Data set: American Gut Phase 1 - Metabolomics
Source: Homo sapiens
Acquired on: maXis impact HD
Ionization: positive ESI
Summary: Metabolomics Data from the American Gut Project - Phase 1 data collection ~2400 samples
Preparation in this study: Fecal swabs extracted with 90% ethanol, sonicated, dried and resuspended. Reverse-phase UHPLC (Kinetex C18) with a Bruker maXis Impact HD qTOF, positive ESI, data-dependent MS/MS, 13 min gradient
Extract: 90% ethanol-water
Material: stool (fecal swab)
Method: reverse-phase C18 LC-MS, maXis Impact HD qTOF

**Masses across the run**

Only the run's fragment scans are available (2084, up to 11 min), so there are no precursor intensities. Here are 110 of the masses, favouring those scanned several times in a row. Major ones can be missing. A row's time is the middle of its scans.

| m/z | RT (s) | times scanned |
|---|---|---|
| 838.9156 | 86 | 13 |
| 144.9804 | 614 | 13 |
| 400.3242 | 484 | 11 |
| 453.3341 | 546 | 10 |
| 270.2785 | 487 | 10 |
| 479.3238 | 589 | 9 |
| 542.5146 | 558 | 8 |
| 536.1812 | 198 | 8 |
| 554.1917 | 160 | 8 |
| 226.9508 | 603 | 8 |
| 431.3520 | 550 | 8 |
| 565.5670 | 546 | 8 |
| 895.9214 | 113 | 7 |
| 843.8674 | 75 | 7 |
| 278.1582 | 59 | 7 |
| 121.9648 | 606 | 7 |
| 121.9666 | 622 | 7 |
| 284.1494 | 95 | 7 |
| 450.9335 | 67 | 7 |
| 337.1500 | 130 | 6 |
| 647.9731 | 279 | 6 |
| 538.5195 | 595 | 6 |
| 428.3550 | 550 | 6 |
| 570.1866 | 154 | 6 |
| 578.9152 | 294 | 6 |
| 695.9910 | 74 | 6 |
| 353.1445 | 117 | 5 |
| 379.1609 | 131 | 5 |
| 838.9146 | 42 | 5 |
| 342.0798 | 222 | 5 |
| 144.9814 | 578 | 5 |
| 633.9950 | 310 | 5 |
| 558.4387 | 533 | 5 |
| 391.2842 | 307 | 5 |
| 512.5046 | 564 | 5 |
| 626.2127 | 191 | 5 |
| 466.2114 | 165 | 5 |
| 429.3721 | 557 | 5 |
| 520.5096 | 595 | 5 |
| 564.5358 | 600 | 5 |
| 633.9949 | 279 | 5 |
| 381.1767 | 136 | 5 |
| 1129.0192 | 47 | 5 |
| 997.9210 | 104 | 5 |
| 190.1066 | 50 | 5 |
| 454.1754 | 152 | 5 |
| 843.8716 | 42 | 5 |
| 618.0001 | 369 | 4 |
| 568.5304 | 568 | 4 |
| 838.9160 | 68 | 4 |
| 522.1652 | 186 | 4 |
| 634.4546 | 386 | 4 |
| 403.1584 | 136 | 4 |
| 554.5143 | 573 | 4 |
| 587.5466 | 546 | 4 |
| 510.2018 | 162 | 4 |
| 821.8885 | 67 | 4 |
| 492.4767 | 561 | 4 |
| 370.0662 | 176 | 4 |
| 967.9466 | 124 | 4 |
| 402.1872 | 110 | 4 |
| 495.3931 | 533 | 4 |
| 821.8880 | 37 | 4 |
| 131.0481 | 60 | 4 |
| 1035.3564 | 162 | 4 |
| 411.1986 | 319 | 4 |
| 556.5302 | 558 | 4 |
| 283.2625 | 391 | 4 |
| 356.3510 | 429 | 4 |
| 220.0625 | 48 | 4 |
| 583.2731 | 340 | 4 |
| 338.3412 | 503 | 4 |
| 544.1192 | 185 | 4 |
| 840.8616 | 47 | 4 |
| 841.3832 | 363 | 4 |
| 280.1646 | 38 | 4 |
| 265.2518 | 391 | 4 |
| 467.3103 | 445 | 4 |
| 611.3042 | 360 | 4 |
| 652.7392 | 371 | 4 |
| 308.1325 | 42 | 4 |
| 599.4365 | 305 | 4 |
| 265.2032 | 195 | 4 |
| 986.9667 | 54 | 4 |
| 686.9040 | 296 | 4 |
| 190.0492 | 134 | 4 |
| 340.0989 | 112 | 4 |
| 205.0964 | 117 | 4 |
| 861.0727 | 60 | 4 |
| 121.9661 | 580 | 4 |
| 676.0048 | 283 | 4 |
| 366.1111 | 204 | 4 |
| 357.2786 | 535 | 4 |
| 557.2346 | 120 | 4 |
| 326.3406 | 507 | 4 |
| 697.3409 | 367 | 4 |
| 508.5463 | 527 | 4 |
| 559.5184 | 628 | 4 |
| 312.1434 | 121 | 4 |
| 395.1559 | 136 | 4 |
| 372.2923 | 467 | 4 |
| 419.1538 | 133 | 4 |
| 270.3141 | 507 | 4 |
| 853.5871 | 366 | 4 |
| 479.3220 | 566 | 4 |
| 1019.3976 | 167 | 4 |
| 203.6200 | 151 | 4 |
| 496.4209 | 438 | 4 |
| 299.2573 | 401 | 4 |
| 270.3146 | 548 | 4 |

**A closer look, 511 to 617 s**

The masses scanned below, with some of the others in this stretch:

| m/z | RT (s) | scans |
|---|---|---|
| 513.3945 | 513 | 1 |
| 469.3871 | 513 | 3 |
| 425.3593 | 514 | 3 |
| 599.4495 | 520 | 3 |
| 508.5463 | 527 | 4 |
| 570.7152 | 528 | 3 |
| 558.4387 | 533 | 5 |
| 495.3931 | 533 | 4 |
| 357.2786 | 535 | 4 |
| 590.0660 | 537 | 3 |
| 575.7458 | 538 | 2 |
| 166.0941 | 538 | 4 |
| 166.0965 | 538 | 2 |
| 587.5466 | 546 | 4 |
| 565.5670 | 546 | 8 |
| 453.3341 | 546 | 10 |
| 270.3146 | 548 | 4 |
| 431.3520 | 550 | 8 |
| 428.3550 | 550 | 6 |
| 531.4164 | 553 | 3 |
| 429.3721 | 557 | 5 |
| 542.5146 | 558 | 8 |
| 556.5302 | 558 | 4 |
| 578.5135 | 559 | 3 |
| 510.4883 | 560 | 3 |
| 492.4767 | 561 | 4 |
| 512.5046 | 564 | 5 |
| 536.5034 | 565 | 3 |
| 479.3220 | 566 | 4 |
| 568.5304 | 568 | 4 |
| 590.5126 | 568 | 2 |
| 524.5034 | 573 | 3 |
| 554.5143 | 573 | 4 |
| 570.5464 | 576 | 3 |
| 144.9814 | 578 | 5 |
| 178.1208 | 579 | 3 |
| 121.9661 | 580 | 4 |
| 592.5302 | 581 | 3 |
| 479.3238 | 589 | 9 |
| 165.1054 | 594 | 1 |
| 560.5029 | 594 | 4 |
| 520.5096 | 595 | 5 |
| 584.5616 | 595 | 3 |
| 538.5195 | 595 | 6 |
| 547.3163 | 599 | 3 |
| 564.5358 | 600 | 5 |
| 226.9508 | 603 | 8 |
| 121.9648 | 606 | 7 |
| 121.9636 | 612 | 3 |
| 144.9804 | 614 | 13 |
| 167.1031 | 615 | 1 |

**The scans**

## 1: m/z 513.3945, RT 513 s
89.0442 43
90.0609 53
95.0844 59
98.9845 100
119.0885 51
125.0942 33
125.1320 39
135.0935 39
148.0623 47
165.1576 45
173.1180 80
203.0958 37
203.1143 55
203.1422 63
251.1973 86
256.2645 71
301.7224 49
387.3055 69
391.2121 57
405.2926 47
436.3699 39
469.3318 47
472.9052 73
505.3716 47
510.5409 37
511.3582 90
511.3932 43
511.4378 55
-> Best ion formula, uncertain: C33H53O4+.

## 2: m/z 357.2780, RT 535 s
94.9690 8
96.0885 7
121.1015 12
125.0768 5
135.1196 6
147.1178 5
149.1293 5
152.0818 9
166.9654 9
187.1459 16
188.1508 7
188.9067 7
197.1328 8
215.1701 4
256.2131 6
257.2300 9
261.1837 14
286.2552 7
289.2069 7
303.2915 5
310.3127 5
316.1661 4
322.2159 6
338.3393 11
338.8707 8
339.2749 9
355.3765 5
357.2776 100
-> Composition C24H37O2+; not identified further. A better scan would help confirm this.

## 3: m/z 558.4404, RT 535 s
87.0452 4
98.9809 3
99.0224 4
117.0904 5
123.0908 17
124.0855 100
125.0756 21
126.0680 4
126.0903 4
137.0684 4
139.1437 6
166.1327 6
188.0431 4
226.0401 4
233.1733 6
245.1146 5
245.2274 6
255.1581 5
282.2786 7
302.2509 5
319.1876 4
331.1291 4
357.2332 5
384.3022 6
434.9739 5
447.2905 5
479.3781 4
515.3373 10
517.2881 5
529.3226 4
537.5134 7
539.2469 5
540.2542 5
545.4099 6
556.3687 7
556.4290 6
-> By mass alone: 166.1327 C9H16N3+, 124.0855 C6H10N3+, 123.0908 C7H11N2+.

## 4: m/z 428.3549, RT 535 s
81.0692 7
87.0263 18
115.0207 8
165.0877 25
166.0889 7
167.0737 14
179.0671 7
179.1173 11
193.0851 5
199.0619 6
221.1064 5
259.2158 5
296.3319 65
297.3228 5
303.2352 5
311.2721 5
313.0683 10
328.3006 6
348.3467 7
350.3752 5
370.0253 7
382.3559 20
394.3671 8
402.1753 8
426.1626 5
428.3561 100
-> Precursor loses H2S to 394.3671. By mass alone: 81.0692 C6H9+.

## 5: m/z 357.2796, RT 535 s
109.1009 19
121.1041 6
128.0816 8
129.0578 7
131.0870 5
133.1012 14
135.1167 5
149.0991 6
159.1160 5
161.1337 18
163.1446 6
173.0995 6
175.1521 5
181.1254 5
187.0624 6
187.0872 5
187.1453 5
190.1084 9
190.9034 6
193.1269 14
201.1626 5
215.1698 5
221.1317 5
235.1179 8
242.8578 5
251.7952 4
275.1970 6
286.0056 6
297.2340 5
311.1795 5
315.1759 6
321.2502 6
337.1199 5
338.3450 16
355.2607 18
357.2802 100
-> By mass alone: 159.1160 C12H15+, 135.1167 C10H15+, 133.1012 C10H13+, 109.1009 C8H13+.

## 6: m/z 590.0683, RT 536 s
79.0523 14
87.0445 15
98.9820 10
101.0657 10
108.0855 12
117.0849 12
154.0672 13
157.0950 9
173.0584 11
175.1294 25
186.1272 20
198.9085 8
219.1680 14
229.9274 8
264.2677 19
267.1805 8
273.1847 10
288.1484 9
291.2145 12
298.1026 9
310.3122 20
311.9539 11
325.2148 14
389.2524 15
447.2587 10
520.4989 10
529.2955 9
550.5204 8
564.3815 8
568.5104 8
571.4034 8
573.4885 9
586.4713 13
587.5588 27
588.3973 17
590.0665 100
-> Reads as inorganic or metal-containing ion. A better scan would help confirm this.

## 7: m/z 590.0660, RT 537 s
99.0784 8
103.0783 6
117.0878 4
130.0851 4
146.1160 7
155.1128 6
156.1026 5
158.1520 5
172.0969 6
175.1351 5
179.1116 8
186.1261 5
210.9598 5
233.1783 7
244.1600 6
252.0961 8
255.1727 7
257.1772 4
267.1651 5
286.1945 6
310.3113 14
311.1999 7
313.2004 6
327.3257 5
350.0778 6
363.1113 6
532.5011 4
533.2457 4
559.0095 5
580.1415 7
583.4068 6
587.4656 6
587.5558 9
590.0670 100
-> Reads as inorganic or metal-containing ion. A better scan would help confirm this.

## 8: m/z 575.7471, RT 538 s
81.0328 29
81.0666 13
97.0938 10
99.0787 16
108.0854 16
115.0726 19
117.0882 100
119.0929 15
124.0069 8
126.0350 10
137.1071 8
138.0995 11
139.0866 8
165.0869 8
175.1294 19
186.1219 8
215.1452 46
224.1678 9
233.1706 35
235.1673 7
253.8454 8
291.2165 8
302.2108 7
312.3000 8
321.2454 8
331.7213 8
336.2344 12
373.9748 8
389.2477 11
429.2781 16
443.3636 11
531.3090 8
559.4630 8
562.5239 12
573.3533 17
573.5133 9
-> By mass alone: 139.0866 C7H11N2O+, 137.1071 C8H13N2+.

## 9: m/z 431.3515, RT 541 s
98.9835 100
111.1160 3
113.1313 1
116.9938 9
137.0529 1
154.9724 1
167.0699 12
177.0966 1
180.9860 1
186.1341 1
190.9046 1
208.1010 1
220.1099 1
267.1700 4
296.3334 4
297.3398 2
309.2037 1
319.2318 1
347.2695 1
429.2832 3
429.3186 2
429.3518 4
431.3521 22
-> Best ion formula, uncertain: C28H47O3+. A better scan would help confirm this. Much of the strong signal is not assigned to this ion.

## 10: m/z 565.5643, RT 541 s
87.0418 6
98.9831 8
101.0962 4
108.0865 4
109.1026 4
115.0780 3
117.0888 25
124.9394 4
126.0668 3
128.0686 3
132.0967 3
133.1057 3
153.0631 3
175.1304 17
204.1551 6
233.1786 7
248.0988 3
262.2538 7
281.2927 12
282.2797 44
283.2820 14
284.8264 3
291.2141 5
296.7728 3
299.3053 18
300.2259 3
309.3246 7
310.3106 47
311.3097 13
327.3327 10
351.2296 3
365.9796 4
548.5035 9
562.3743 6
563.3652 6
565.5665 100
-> Best ion formula, uncertain: C36H73N2O2+. A better scan would help confirm this.

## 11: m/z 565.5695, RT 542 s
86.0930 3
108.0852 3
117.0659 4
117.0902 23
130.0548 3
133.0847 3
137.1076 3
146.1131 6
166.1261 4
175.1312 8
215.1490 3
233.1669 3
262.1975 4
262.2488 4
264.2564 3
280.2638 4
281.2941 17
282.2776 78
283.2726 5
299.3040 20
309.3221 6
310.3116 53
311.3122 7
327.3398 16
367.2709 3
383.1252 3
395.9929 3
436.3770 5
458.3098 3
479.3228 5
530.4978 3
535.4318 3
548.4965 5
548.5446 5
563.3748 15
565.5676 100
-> Best ion formula, uncertain: C36H73N2O2+. A better scan would help confirm this.
Fragment ions:
- 117.0659 C4H9N2O2+
- 117.0902 C6H13O2+
- 137.1076 C8H13N2+
- 281.2941 C18H37N2+
- 282.2776 C18H36NO+
- 283.2726 C17H35N2O+
- 299.3040 C18H39N2O+
- 565.5676 precursor
Possible structures for C36H72N2O2 [M+H]+ (probability):
- 0.24 N-[2-(hexadecanoylamino)ethyl]octadecanamide, CCCCCCCCCCCCCCCCCC(=O)NCCNC(=O)CCCCCCCCCCCCCCC
- 0.07 N-[4-(hexadecanoylamino)butyl]hexadecanamide, CCCCCCCCCCCCCCCC(=O)NCCCCNC(=O)CCCCCCCCCCCCCCC
- 0.03 2-[1-(octadecanoylamino)ethyl]hexadecanamide, CCCCCCCCCCCCCCCCCC(=O)NC(C)C(CCCCCCCCCCCCCC)C(N)=O
- 0.66 none of these

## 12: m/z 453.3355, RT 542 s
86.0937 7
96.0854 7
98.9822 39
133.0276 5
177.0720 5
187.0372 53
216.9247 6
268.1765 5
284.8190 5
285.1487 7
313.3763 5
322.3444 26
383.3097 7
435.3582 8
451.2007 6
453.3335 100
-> Best ion formula, uncertain: C30H45O3+.

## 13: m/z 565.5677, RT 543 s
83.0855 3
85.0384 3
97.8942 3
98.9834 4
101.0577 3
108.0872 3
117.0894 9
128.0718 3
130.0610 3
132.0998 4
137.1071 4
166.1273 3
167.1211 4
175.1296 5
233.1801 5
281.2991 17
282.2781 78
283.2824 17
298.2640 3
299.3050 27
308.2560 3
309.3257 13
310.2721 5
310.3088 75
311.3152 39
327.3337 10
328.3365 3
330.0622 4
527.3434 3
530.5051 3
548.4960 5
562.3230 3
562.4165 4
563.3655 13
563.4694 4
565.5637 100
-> Best ion formula, uncertain: C36H73N2O2+.
Fragment ions:
- 117.0894 C6H13O2+
- 137.1071 C8H13N2+
- 282.2781 C18H36NO+
- 299.3050 C18H39N2O+
- 309.3257 C20H41N2+
- 310.2721 C19H36NO2+
- 310.3088 C20H40NO+
- 327.3337 C20H43N2O+
- 565.5637 precursor
Possible structures for C36H72N2O2 [M+H]+ (probability):
- 0.22 N-[2-(hexadecanoylamino)ethyl]octadecanamide, CCCCCCCCCCCCCCCCCC(=O)NCCNC(=O)CCCCCCCCCCCCCCC
- 0.08 N-[4-(hexadecanoylamino)butyl]hexadecanamide, CCCCCCCCCCCCCCCC(=O)NCCCCNC(=O)CCCCCCCCCCCCCCC
- 0.70 none of these

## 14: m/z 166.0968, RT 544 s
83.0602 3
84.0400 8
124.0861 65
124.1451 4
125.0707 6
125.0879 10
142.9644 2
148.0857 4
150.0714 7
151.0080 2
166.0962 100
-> Likely formula C8H11N3O ([M+H]+, ion C8H12N3O+).
Fragment ions:
- 83.0602 C4H7N2+
- 124.0861 C6H10N3+
- 125.0707 C6H9N2O+
- 148.0857 C8H10N3+
- 166.0962 precursor
Possible structures for C8H11N3O [M+H]+ (probability):
- 0.08 CC(=O)Nc1ccc(C)c(N)n1 (in silico)
- 0.04 CC(=O)Nc1cc(C)cc(N)n1 (in silico)
- 0.03 CC(=O)Nc1nc(N)ccc1C (in silico)
- 0.85 none of these

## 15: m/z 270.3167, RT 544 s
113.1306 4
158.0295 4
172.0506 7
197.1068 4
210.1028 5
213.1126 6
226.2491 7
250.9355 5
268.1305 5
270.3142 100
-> Best ion formula, uncertain: C18H40N+. A better scan would help confirm this.

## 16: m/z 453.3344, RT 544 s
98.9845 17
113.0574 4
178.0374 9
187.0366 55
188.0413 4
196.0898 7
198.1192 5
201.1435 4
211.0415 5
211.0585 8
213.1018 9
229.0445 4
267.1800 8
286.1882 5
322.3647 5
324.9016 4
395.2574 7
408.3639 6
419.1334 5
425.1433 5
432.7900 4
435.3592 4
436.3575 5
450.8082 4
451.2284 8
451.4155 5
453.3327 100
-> Best ion formula, uncertain: C30H45O3+. A better scan would help confirm this.

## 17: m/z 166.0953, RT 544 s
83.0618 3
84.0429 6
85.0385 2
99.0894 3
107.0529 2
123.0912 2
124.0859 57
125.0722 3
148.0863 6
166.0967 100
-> Likely formula C8H11N3O ([M+H]+, ion C8H12N3O+).
Fragment ions:
- 123.0912 C7H11N2+
- 124.0859 C6H10N3+
- 148.0863 C8H10N3+
- 166.0967 precursor
Possible structures for C8H11N3O [M+H]+ (probability):
- 0.08 CC(=O)Nc1ccc(C)c(N)n1 (in silico)
- 0.04 CC(=O)Nc1cc(C)cc(N)n1 (in silico)
- 0.03 CC(=O)Nc1nc(N)ccc1C (in silico)
- 0.85 none of these

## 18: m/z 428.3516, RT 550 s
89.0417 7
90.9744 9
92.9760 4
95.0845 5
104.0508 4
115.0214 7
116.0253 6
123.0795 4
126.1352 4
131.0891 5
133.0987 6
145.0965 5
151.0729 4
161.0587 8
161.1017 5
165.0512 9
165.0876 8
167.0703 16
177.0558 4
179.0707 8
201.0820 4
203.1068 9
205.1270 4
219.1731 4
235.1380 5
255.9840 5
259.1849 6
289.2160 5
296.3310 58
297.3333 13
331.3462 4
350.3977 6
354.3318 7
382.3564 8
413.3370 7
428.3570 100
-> Formula candidates: C28H46NO2+, score 0.30. By mass alone: 167.0703 C9H11O3+, 145.0965 C6H13N2O2+, 95.0845 C7H11+.

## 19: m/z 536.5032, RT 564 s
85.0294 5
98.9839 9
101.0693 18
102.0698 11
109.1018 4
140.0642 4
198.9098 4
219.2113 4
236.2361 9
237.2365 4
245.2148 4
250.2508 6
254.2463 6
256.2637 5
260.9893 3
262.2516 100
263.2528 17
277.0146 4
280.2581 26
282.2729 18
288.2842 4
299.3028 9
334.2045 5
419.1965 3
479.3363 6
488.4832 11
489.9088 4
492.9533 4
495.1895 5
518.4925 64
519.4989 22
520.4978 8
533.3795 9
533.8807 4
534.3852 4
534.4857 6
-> Likely formula C34H65NO3 ([M+H]+, ion C34H66NO3+).
Fragment ions:
- 236.2361 C16H30N+
- 250.2508 C17H32N+
- 254.2463 C16H32NO+
- 256.2637 C16H34NO+
- 262.2516 C18H32N+
- 488.4832 C33H62NO+
- 518.4925 C34H64NO2+

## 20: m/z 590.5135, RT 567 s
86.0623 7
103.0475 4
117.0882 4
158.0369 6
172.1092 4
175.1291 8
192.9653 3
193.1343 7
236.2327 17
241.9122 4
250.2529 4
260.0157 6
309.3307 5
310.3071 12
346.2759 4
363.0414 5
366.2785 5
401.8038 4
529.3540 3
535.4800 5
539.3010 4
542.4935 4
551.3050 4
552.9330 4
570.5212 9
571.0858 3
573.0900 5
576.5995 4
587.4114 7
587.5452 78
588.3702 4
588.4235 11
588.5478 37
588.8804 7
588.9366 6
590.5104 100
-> Composition C35H69NNaO4+; not identified further. Another ion of the same compound would help confirm this.

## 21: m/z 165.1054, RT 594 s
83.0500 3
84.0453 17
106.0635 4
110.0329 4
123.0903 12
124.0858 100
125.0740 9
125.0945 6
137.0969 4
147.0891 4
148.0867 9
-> No confident match or formula.

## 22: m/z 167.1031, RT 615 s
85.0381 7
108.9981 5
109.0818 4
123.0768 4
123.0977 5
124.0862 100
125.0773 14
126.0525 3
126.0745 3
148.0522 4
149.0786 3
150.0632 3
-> Not annotated.

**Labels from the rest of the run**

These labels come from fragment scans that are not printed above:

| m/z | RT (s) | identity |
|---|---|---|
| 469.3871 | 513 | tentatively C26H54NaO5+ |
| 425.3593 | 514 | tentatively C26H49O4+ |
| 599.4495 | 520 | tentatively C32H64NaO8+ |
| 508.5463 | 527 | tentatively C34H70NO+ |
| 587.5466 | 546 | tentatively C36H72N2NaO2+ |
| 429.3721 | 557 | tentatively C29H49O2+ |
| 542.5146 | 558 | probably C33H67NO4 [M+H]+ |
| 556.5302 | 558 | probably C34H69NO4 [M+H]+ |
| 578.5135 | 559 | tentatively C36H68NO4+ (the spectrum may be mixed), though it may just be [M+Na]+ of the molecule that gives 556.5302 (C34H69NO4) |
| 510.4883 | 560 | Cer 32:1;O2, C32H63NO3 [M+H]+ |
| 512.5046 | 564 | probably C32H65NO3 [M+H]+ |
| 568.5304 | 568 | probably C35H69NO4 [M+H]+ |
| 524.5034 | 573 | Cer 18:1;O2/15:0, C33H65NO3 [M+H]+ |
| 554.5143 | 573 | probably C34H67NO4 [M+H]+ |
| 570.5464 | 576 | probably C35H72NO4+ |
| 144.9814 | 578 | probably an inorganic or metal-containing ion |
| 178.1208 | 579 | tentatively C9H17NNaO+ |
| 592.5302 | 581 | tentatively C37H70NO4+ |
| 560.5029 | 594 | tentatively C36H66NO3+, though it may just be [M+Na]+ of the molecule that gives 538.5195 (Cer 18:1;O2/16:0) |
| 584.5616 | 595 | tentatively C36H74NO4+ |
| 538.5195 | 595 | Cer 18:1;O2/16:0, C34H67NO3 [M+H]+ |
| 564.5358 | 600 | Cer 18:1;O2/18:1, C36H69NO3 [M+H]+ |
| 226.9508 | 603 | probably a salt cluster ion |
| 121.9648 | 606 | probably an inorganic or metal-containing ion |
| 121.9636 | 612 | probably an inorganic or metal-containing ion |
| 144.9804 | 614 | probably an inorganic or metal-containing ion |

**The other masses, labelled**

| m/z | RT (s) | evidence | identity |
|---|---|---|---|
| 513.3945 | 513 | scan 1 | tentatively C33H53O4+ |
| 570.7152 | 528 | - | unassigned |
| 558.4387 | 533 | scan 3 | unassigned |
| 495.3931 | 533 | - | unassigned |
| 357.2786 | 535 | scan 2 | probably C24H37O2+ |
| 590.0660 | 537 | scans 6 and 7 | probably an inorganic or metal-containing ion |
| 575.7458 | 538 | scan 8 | unassigned |
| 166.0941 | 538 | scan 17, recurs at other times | probably C8H11N3O [M+H]+ (perhaps background, or a peak's tail) |
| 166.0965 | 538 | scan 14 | probably C8H11N3O [M+H]+ |
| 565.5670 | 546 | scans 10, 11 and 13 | tentatively C36H73N2O2+ |
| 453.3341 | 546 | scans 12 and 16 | tentatively C30H45O3+ |
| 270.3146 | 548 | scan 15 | tentatively C18H40N+ |
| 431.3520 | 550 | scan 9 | tentatively C28H47O3+ (the spectrum may be mixed) |
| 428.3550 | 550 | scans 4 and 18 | unassigned |
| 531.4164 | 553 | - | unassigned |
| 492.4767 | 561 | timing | probably [M+H-H2O]+ of the molecule that gives 510.4883 (Cer 32:1;O2) |
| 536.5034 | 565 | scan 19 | probably C34H65NO3 [M+H]+ |
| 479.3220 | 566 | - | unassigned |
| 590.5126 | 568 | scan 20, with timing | probably [M+Na]+ of the molecule that gives 568.5304 (C35H69NO4) |
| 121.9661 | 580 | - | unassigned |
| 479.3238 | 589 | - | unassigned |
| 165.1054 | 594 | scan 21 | unassigned |
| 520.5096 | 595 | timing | probably [M+H-H2O]+ of the molecule that gives 538.5195 (Cer 18:1;O2/16:0) |
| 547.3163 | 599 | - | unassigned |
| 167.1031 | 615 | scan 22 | unassigned |

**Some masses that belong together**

- At 560 s, 2 masses probably come from one molecule, Cer 32:1;O2 (C32H63NO3): 510.4883 [M+H]+ and 492.4767 [M+H-H2O]+.
- At 568 s, 2 masses probably come from one molecule, C35H69NO4: 568.5304 [M+H]+ and 590.5126 [M+Na]+.
- At 595 s, 2 masses probably come from one molecule, Cer 18:1;O2/16:0 (C34H67NO3): 538.5195 [M+H]+ and 520.5096 [M+H-H2O]+.